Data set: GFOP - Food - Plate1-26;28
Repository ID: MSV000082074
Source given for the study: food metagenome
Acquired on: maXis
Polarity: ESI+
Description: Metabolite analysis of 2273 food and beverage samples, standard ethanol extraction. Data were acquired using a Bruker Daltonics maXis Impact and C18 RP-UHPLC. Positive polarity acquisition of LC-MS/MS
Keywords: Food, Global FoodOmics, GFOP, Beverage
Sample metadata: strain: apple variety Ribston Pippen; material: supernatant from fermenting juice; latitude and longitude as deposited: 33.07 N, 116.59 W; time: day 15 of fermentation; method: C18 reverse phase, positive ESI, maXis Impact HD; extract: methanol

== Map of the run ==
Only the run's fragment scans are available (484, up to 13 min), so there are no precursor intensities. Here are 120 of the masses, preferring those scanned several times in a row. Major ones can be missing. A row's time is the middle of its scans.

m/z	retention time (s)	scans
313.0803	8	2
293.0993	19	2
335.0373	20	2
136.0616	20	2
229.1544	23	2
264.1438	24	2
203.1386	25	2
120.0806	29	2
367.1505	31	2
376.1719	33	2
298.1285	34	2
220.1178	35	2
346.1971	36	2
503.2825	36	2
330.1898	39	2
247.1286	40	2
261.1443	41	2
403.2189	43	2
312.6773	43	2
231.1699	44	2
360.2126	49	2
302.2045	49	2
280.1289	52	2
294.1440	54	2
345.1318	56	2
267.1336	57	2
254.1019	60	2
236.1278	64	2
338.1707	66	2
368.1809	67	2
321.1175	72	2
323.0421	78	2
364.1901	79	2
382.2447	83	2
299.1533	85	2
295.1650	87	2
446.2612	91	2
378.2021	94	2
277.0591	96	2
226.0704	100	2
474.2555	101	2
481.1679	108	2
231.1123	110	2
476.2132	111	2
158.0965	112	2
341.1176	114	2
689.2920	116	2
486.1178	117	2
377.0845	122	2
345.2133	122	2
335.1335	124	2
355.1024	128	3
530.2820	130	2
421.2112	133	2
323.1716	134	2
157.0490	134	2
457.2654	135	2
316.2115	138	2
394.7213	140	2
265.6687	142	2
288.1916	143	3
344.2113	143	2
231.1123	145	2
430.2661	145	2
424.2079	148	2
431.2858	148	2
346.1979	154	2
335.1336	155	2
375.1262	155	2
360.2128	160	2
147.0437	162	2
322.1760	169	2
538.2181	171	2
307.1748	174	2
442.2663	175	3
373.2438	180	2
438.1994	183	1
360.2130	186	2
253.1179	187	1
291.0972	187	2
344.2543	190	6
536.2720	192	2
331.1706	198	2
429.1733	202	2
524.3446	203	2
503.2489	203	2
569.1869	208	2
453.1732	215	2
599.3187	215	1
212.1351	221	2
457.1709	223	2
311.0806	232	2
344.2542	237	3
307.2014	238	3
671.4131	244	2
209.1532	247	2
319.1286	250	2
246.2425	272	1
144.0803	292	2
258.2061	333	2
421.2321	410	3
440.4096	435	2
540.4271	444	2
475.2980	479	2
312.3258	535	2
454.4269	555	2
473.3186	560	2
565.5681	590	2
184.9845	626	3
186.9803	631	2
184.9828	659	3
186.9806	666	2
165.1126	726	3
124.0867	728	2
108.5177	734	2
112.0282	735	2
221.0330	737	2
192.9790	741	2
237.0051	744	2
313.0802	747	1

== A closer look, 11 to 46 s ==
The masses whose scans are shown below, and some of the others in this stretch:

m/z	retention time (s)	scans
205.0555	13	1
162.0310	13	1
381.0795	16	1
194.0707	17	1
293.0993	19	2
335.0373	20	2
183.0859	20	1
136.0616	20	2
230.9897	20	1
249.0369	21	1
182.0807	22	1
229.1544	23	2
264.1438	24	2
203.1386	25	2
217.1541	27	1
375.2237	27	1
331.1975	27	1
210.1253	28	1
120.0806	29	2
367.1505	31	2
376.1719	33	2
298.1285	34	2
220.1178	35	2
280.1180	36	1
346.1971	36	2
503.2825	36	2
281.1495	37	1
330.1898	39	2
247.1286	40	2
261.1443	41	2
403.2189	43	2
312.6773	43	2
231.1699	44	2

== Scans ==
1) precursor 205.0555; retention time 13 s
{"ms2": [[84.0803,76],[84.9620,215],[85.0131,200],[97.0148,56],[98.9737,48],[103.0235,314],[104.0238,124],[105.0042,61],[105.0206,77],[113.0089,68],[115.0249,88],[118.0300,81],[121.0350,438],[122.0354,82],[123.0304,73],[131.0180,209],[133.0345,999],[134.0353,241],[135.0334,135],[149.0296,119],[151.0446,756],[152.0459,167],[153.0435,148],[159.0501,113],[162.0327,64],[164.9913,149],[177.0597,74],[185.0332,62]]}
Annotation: Losses from the precursor: CH2O2 to 159.0501. Formula: undetermined. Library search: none.

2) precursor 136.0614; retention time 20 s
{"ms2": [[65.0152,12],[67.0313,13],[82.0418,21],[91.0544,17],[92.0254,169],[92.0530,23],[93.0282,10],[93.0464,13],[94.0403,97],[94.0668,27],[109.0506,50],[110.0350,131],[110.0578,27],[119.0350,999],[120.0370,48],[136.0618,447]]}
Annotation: Neutral formula C5H5N5 ([M+H]+); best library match Adenine, SMILES c1(N)ncnc2[nH]cnc12.
Fragment ions:
94.0403 C4H4N3+
109.0506 C4H5N4+
119.0350 C5H3N4+
136.0618 C5H6N5+ (precursor)

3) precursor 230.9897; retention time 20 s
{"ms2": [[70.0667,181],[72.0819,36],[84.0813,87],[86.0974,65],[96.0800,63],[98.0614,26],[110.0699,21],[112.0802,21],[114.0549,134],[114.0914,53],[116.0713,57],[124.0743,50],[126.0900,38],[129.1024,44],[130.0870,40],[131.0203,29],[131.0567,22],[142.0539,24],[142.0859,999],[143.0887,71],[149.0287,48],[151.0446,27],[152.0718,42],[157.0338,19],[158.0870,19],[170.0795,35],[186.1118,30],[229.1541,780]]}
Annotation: Formula: undetermined. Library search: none.

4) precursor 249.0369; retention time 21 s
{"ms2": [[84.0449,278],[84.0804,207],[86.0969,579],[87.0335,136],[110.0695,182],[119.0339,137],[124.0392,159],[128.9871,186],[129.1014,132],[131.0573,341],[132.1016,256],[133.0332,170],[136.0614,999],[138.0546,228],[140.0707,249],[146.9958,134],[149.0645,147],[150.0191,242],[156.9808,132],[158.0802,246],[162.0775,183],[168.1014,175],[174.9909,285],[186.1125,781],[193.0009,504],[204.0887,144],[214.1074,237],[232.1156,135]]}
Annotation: Fragments with one fitting formula: 84.0449 C4H6NO+. Formula: undetermined. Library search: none.

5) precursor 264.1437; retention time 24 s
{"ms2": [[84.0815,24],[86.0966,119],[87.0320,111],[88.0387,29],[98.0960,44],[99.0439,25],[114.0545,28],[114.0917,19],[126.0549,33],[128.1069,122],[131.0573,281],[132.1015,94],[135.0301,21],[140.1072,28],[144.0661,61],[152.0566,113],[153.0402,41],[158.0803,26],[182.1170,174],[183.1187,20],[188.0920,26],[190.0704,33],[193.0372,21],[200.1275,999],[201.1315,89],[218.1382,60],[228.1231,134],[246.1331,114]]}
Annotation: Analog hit: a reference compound | CC(C)(C)C(N)C(=O)OCC(=O)C(O)C(O)C(O)CO | [M+H]+ | delta -30.0106 | -CH2O. 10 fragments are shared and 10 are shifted. Ion C11H22NO6+, neutral C11H21NO6. The formula is firmer than the structure.
Fragment ions:
84.0815 C5H10N+
86.0966 C5H12N+
98.0960 C6H12N+
114.0917 C6H12NO+
126.0549 C6H8NO2+
128.1069 C7H14NO+
132.1015 C6H14NO2+
140.1072 C8H14NO+
182.1170 C10H16NO2+
200.1275 C10H18NO3+
218.1382 C10H20NO4+
228.1231 C11H18NO4+
246.1331 C11H20NO5+

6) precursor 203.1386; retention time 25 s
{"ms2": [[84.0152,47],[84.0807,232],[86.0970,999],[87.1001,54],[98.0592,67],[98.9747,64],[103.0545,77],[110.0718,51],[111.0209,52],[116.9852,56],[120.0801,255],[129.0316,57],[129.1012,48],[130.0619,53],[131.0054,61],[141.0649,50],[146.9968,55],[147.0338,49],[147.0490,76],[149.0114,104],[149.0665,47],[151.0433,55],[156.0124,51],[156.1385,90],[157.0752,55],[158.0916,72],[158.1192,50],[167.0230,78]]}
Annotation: Ion C9H19N2O3+, likely [M+H]+ of C9H18N2O3; structure open. Confidence 0.76. Class: Carboxylic acids and derivatives.
Fragment ions:
84.0807 C5H10N+
86.0970 C5H12N+
98.0592 C5H8NO+
103.0545 C8H7+
129.1012 C6H13N2O+
141.0649 C6H9N2O2+

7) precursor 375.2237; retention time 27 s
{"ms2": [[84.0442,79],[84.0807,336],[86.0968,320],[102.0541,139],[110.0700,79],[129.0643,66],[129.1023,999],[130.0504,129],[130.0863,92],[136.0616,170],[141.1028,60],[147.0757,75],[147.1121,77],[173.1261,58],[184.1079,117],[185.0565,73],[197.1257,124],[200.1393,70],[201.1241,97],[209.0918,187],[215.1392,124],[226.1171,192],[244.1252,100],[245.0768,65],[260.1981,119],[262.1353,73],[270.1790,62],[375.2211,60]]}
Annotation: Tentatively Asp-Lys-Leu, CC(C)CC(NC(=O)C(CCCCN)NC(=O)C(N)CC(=O)O)C(=O)O or a related isomer (C16H30N4O6, [M+H]+). Confidence 0.52. Class: Polypeptides.
Structure candidates for C16H30N4O6 [M+H]+, most likely first:
Asp-Lys-Leu, CC(C)CC(NC(=O)C(CCCCN)NC(=O)C(N)CC(=O)O)C(=O)O 9%
Asp-Lys-Ile, CCC(C)C(NC(=O)C(CCCCN)NC(=O)C(N)CC(=O)O)C(=O)O 5%
not listed 86%
Fragment ions:
84.0442 C4H6NO+
84.0807 C5H10N+
86.0968 C5H12N+
102.0541 C4H8NO2+
129.1023 C6H13N2O+
130.0504 C5H8NO3+
130.0863 C6H12NO2+
141.1028 C7H13N2O+
147.0757 C5H11N2O3+
147.1121 C6H15N2O2+
184.1079 C8H14N3O2+
185.0565 C7H9N2O4+
200.1393 C9H18N3O2+
201.1241 C9H17N2O3+
215.1392 C10H19N2O3+
226.1171 C10H16N3O3+
245.0768 C9H13N2O6+
375.2211 C16H31N4O6+ (precursor)

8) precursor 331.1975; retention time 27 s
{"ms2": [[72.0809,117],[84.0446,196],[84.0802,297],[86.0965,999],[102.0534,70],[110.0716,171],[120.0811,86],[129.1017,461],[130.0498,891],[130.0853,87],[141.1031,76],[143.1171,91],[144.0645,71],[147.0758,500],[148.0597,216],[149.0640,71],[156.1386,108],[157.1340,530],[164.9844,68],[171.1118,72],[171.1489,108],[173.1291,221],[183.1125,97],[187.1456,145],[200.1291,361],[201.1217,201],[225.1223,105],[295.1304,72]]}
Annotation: Best ion formula, uncertain: C14H27N4O5+. Confidence 0.69.
Fragment ions:
72.0809 C4H10N+
84.0446 C4H6NO+
84.0802 C5H10N+
86.0965 C5H12N+
110.0716 C5H8N3+
129.1017 C6H13N2O+
130.0498 C5H8NO3+
130.0853 C6H12NO2+
141.1031 C7H13N2O+
143.1171 C7H15N2O+
144.0645 C6H10NO3+
147.0758 C5H11N2O3+
148.0597 C5H10NO4+
156.1386 C9H18NO+
157.1340 C8H17N2O+
171.1118 C8H15N2O2+
171.1489 C9H19N2O+
173.1291 C8H17N2O2+
183.1125 C9H15N2O2+
225.1223 C11H17N2O3+

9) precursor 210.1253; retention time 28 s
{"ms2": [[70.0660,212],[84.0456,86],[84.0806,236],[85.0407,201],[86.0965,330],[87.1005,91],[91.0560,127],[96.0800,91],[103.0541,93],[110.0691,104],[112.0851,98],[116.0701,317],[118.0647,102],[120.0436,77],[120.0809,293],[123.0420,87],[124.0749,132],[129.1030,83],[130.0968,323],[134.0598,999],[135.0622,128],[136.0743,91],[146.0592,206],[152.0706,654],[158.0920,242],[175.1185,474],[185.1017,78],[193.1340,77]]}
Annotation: Fragments with one fitting formula: 158.0920 C6H12N3O2+, 152.0706 C8H10NO2+, 129.1030 C6H13N2O+, 118.0647 C8H8N+, 103.0541 C8H7+, 96.0800 C6H10N+, 86.0965 C5H12N+, 84.0806 C5H10N+, 70.0660 C4H8N+. Formula: undetermined. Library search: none.

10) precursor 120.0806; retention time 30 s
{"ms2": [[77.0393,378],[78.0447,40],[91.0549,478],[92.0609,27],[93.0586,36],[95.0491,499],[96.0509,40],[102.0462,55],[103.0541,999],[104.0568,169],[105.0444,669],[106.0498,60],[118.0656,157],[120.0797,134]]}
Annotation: Composition C8H10N+; not identified further. Confidence 1.00.
Fragment ions:
77.0393 C6H5+
91.0549 C7H7+
103.0541 C8H7+

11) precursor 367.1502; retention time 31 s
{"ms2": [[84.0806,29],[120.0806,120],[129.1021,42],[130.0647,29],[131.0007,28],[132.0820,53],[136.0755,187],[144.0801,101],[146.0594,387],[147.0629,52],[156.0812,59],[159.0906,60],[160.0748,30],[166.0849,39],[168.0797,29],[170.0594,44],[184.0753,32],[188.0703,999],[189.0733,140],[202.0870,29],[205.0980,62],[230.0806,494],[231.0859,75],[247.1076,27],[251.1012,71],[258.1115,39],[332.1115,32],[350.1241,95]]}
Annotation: Ion C17H23N2O7+, likely [M+H]+ of C17H22N2O7; structure open. Confidence 0.97.
Structure candidates for C17H22N2O7 [M+H]+, most likely first:
Tryptophan 2-C-mannoside, NC(Cc1c(C2OC(CO)C(O)C(O)C2O)[nH]c2ccccc12)C(=O)O 29%
1-beta-D-Glucopyranosyl-L-tryptophan, NC(Cc1cn(C2OC(CO)C(O)C(O)C2O)c2ccccc12)C(=O)O 9%
NC(Cc1c[nH]c2ccccc12)C(=O)OC1C(O)OC(CO)C(O)C1O 4%
not listed 58%
Fragment ions:
129.1021 C6H13N2O+
136.0755 C8H10NO+
144.0801 C10H10N+
146.0594 C9H8NO+
156.0812 C11H10N+
159.0906 C10H11N2+
170.0594 C11H8NO+
188.0703 C11H10NO2+
205.0980 C11H13N2O2+
230.0806 C13H12NO3+
251.1012 C12H15N2O4+
350.1241 C17H20NO7+

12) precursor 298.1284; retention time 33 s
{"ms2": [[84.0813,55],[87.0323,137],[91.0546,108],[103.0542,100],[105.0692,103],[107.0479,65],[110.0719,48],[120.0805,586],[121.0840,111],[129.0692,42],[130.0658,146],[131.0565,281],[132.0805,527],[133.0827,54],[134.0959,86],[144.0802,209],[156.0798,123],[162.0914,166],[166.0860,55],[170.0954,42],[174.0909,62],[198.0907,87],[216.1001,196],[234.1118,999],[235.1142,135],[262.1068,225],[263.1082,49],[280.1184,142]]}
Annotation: Ion C14H20NO6+, likely [M+H]+ of C14H19NO6; structure open. Confidence 0.99.
Structure candidates for C14H19NO6 [M+H]+, most likely first:
O=C(O)C(Cc1ccccc1)NCC1(O)OCC(O)C1O 28%
O=CC(NC(Cc1ccccc1)C(=O)O)C(O)C(O)CO (in silico) 5%
O=C(O)C(Cc1ccccc1)N=CC(O)C(O)C(O)CO (in silico) 3%
not listed 64%
Fragment ions:
84.0813 C5H10N+
91.0546 C7H7+
103.0542 C8H7+
105.0692 C8H9+
129.0692 C10H9+
130.0658 C9H8N+
132.0805 C9H10N+
134.0959 C9H12N+
144.0802 C10H10N+
156.0798 C11H10N+
162.0914 C10H12NO+
166.0860 C9H12NO2+
170.0954 C12H12N+
174.0909 C11H12NO+
198.0907 C13H12NO+
234.1118 C13H16NO3+
262.1068 C14H16NO4+
280.1184 C14H18NO5+

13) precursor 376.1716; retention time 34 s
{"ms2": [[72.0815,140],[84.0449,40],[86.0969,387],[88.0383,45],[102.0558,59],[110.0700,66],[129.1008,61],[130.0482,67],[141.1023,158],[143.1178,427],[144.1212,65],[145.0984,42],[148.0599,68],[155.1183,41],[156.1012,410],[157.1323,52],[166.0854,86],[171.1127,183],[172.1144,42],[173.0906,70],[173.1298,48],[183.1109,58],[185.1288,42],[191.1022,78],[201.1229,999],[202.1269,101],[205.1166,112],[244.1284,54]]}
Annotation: Ion C15H26N3O8+, likely [M+H]+ of C15H25N3O8; structure open. Confidence 0.97. Class: Polypeptides.
Structure candidates for C15H25N3O8 [M+H]+, most likely first:
Asp-Ile-Glu, CCC(C)C(NC(=O)C(N)CC(=O)O)C(=O)NC(CCC(=O)O)C(=O)O 15%
Asp-Leu-Glu, CC(C)CC(NC(=O)C(N)CC(=O)O)C(=O)NC(CCC(=O)O)C(=O)O 4%
not listed 81%
Fragment ions:
72.0815 C4H10N+
84.0449 C4H6NO+
86.0969 C5H12N+
88.0383 C3H6NO2+
102.0558 C4H8NO2+
141.1023 C7H13N2O+
143.1178 C7H15N2O+
148.0599 C5H10NO4+
155.1183 C8H15N2O+
156.1012 C8H14NO2+
166.0854 C9H12NO2+
171.1127 C8H15N2O2+
185.1288 C9H17N2O2+
191.1022 C7H15N2O4+
201.1229 C9H17N2O3+
244.1284 C10H18N3O4+

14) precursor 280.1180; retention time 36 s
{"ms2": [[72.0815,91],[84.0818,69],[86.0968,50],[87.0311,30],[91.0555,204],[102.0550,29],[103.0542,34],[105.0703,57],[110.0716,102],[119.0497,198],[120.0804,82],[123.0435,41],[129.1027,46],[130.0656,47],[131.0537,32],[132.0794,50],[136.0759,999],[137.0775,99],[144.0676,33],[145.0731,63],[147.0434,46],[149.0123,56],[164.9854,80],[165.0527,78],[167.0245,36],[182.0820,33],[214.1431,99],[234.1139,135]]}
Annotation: Ion C14H18NO5+, likely [M+H]+ of C14H17NO5; structure open. Confidence 0.89.
Structure candidates for C14H17NO5 [M+H]+, most likely first:
CC(=O)CCC(=O)NC(Cc1ccc(O)cc1)C(=O)O (in silico) 10%
not listed 90%
Fragment ions:
72.0815 C4H10N+
86.0968 C5H12N+
105.0703 C8H9+
119.0497 C8H7O+
123.0435 C7H7O2+
130.0656 C9H8N+
136.0759 C8H10NO+
147.0434 C9H7O2+

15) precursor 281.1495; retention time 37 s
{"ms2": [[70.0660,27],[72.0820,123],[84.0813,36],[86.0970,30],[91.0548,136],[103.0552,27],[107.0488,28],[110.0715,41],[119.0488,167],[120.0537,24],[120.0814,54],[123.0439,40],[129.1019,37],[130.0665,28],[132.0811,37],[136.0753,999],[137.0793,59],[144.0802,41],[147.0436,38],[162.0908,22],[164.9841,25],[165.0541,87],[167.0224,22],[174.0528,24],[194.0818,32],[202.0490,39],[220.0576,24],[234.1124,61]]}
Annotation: Ion C14H21N2O4+, likely [M+H]+ of C14H20N2O4; structure open. Confidence 0.96.
Structure candidates for C14H20N2O4 [M+H]+, most likely first:
CCCC(N)C(=O)NC(Cc1ccc(O)cc1)C(=O)O 11%
Tyrosyl-Valine, CC(C)C(NC(=O)C(N)Cc1ccc(O)cc1)C(=O)O 5%
CCC(CN)C(=O)NC(Cc1ccc(O)cc1)C(=O)O 3%
not listed 81%
Fragment ions:
91.0548 C7H7+
119.0488 C8H7O+
136.0753 C8H10NO+
144.0802 C10H10N+
165.0541 C9H9O3+
234.1124 C13H16NO3+

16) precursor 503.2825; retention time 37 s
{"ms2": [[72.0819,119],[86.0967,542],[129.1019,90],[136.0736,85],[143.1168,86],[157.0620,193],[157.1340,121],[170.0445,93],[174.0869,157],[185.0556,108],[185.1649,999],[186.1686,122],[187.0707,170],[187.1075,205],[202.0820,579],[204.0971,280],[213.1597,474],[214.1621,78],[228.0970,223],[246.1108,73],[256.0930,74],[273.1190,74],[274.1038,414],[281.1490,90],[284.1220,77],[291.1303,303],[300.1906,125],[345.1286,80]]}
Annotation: Ion C21H39N6O8+, likely [M+H]+ of C21H38N6O8; structure open. Confidence 0.92.
Fragment ions:
86.0967 C5H12N+
129.1019 C6H13N2O+
157.1340 C8H17N2O+
170.0445 C7H8NO4+
174.0869 C6H12N3O3+
185.0556 C7H9N2O4+
185.1649 C10H21N2O+
187.0707 C7H11N2O4+
187.1075 C8H15N2O3+
202.0820 C7H12N3O4+
204.0971 C7H14N3O4+
213.1597 C11H21N2O2+
228.0970 C9H14N3O4+
256.0930 C10H14N3O5+
273.1190 C10H17N4O5+
274.1038 C10H16N3O6+
281.1490 C14H21N2O4+
291.1303 C10H19N4O6+
300.1906 C14H26N3O4+
345.1286 C14H21N2O8+

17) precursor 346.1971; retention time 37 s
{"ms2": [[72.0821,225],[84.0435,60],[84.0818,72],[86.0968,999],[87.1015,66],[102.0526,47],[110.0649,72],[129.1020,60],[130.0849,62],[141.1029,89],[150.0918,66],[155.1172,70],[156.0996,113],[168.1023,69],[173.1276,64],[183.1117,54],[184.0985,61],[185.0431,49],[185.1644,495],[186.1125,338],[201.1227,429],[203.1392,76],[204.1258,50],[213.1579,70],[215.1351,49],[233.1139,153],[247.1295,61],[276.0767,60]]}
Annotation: Tentatively Leu-Asp-Val, CC(C)CC(N)C(=O)NC(CC(=O)O)C(=O)NC(C(=O)O)C(C)C or a related isomer (C15H27N3O6, [M+H]+). Confidence 0.51.
Fragment ions:
84.0435 C4H6NO+
86.0968 C5H12N+
129.1020 C6H13N2O+
141.1029 C7H13N2O+
150.0918 C9H12NO+
155.1172 C8H15N2O+
168.1023 C9H14NO2+
173.1276 C8H17N2O2+
183.1117 C9H15N2O2+
185.1644 C10H21N2O+
186.1125 C9H16NO3+
201.1227 C9H17N2O3+
203.1392 C9H19N2O3+
233.1139 C9H17N2O5+
247.1295 C10H19N2O5+

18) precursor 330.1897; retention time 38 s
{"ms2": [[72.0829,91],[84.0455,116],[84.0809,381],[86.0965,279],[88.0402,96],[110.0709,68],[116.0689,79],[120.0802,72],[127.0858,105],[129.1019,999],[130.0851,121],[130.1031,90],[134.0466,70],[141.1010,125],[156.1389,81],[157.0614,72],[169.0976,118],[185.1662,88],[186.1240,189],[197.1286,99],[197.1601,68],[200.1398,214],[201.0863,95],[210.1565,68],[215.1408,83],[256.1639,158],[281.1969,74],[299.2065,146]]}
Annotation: Fragments with one fitting formula: 156.1389 C9H18NO+, 110.0709 C5H8N3+, 86.0965 C5H12N+, 84.0809 C5H10N+. Formula: undetermined. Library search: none.

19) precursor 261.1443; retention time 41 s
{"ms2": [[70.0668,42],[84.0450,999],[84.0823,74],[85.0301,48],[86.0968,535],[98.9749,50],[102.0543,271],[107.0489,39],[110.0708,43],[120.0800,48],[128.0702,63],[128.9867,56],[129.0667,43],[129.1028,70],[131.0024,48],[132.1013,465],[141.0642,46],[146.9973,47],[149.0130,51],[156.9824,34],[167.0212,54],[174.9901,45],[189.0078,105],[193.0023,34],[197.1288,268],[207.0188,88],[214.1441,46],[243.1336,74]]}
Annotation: Ion C11H21N2O5+, likely [M+H]+ of C11H20N2O5; structure open. Confidence 0.96.
Structure candidates for C11H20N2O5 [M+H]+, most likely first:
Glu-Leu, CC(C)CC(NC(=O)C(N)CCC(=O)O)C(=O)O 50%
glutamylisoleucine, CCC(C)C(NC(=O)C(N)CCC(=O)O)C(=O)O 4%
not listed 46%
Fragment ions:
84.0450 C4H6NO+
86.0968 C5H12N+
102.0543 C4H8NO2+
128.0702 C6H10NO2+
129.0667 C5H9N2O2+
129.1028 C6H13N2O+
132.1013 C6H14NO2+
197.1288 C10H17N2O2+
243.1336 C11H19N2O4+

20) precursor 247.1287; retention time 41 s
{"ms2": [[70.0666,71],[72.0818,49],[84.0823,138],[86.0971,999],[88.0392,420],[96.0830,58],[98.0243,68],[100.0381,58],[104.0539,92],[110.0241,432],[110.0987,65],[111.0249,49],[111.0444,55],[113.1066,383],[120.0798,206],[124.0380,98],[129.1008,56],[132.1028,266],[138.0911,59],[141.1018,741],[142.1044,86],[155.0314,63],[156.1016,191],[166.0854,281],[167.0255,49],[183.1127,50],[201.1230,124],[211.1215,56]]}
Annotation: Level 3: C10H18N2O5 | [M+H]+ | aspartylleucine or isomer | N(C(=O)C(N)CC(=O)O)C(CC(C)C)C(=O)O.
Fragment ions:
86.0971 C5H12N+
88.0392 C3H6NO2+
98.0243 C4H4NO2+
110.0241 C5H4NO2+
113.1066 C6H13N2+
141.1018 C7H13N2O+
156.1016 C8H14NO2+
166.0854 C9H12NO2+
183.1127 C9H15N2O2+
201.1230 C9H17N2O3+

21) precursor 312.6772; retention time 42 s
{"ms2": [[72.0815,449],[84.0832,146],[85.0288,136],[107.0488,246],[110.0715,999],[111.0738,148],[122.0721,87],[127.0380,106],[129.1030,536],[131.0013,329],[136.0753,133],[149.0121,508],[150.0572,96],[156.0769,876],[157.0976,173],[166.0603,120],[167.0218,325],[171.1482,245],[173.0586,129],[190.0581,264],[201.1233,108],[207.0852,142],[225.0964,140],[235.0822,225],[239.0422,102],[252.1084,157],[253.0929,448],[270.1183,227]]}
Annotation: Fragments with one fitting formula: 85.0288 C4H5O2+, 72.0815 C4H10N+. Formula: undetermined. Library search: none.

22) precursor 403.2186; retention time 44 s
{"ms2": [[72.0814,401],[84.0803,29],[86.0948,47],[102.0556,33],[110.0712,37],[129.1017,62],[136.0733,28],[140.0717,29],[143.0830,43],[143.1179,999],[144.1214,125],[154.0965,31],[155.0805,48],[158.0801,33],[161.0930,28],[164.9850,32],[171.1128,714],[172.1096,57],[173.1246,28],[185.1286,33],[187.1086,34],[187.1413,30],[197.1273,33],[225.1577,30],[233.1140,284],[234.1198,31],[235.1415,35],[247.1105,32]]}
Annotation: Ion C17H31N4O7+, likely [M+H]+ of C17H30N4O7; structure open. Confidence 0.96.
Fragment ions:
72.0814 C4H10N+
129.1017 C6H13N2O+
143.1179 C7H15N2O+
155.0805 C7H11N2O2+
171.1128 C8H15N2O2+
233.1140 C9H17N2O5+

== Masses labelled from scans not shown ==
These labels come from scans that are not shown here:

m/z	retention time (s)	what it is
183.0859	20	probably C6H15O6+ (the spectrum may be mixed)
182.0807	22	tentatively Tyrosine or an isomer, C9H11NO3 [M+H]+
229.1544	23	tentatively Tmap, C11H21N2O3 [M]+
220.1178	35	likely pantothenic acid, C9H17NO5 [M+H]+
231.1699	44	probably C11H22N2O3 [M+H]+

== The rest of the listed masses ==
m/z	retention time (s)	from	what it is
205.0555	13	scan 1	unknown
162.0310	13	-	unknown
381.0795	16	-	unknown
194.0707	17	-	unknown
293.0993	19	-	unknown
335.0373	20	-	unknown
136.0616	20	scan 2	putatively Adenine, C5H5N5 [M+H]+
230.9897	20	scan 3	unknown
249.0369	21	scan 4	unknown
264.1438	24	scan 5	probably C11H21NO6 [M+H]+
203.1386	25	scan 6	probably C9H18N2O3 [M+H]+
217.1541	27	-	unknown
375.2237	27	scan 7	tentatively Asp-Lys-Leu or an isomer, C16H30N4O6 [M+H]+
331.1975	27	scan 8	tentatively C14H27N4O5+
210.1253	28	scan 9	unknown
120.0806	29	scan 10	C8H10N+
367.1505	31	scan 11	probably C17H22N2O7 [M+H]+
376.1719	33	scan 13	probably C15H25N3O8 [M+H]+
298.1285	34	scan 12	probably C14H19NO6 [M+H]+
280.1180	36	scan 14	probably C14H17NO5 [M+H]+
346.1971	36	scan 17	tentatively Leu-Asp-Val or an isomer, C15H27N3O6 [M+H]+
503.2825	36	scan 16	probably C21H38N6O8 [M+H]+
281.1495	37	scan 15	probably C14H20N2O4 [M+H]+
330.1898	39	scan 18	unknown
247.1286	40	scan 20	tentatively aspartylleucine or an isomer, C10H18N2O5 [M+H]+
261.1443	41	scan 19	probably C11H20N2O5 [M+H]+
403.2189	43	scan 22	probably C17H30N4O7 [M+H]+
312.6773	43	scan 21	unknown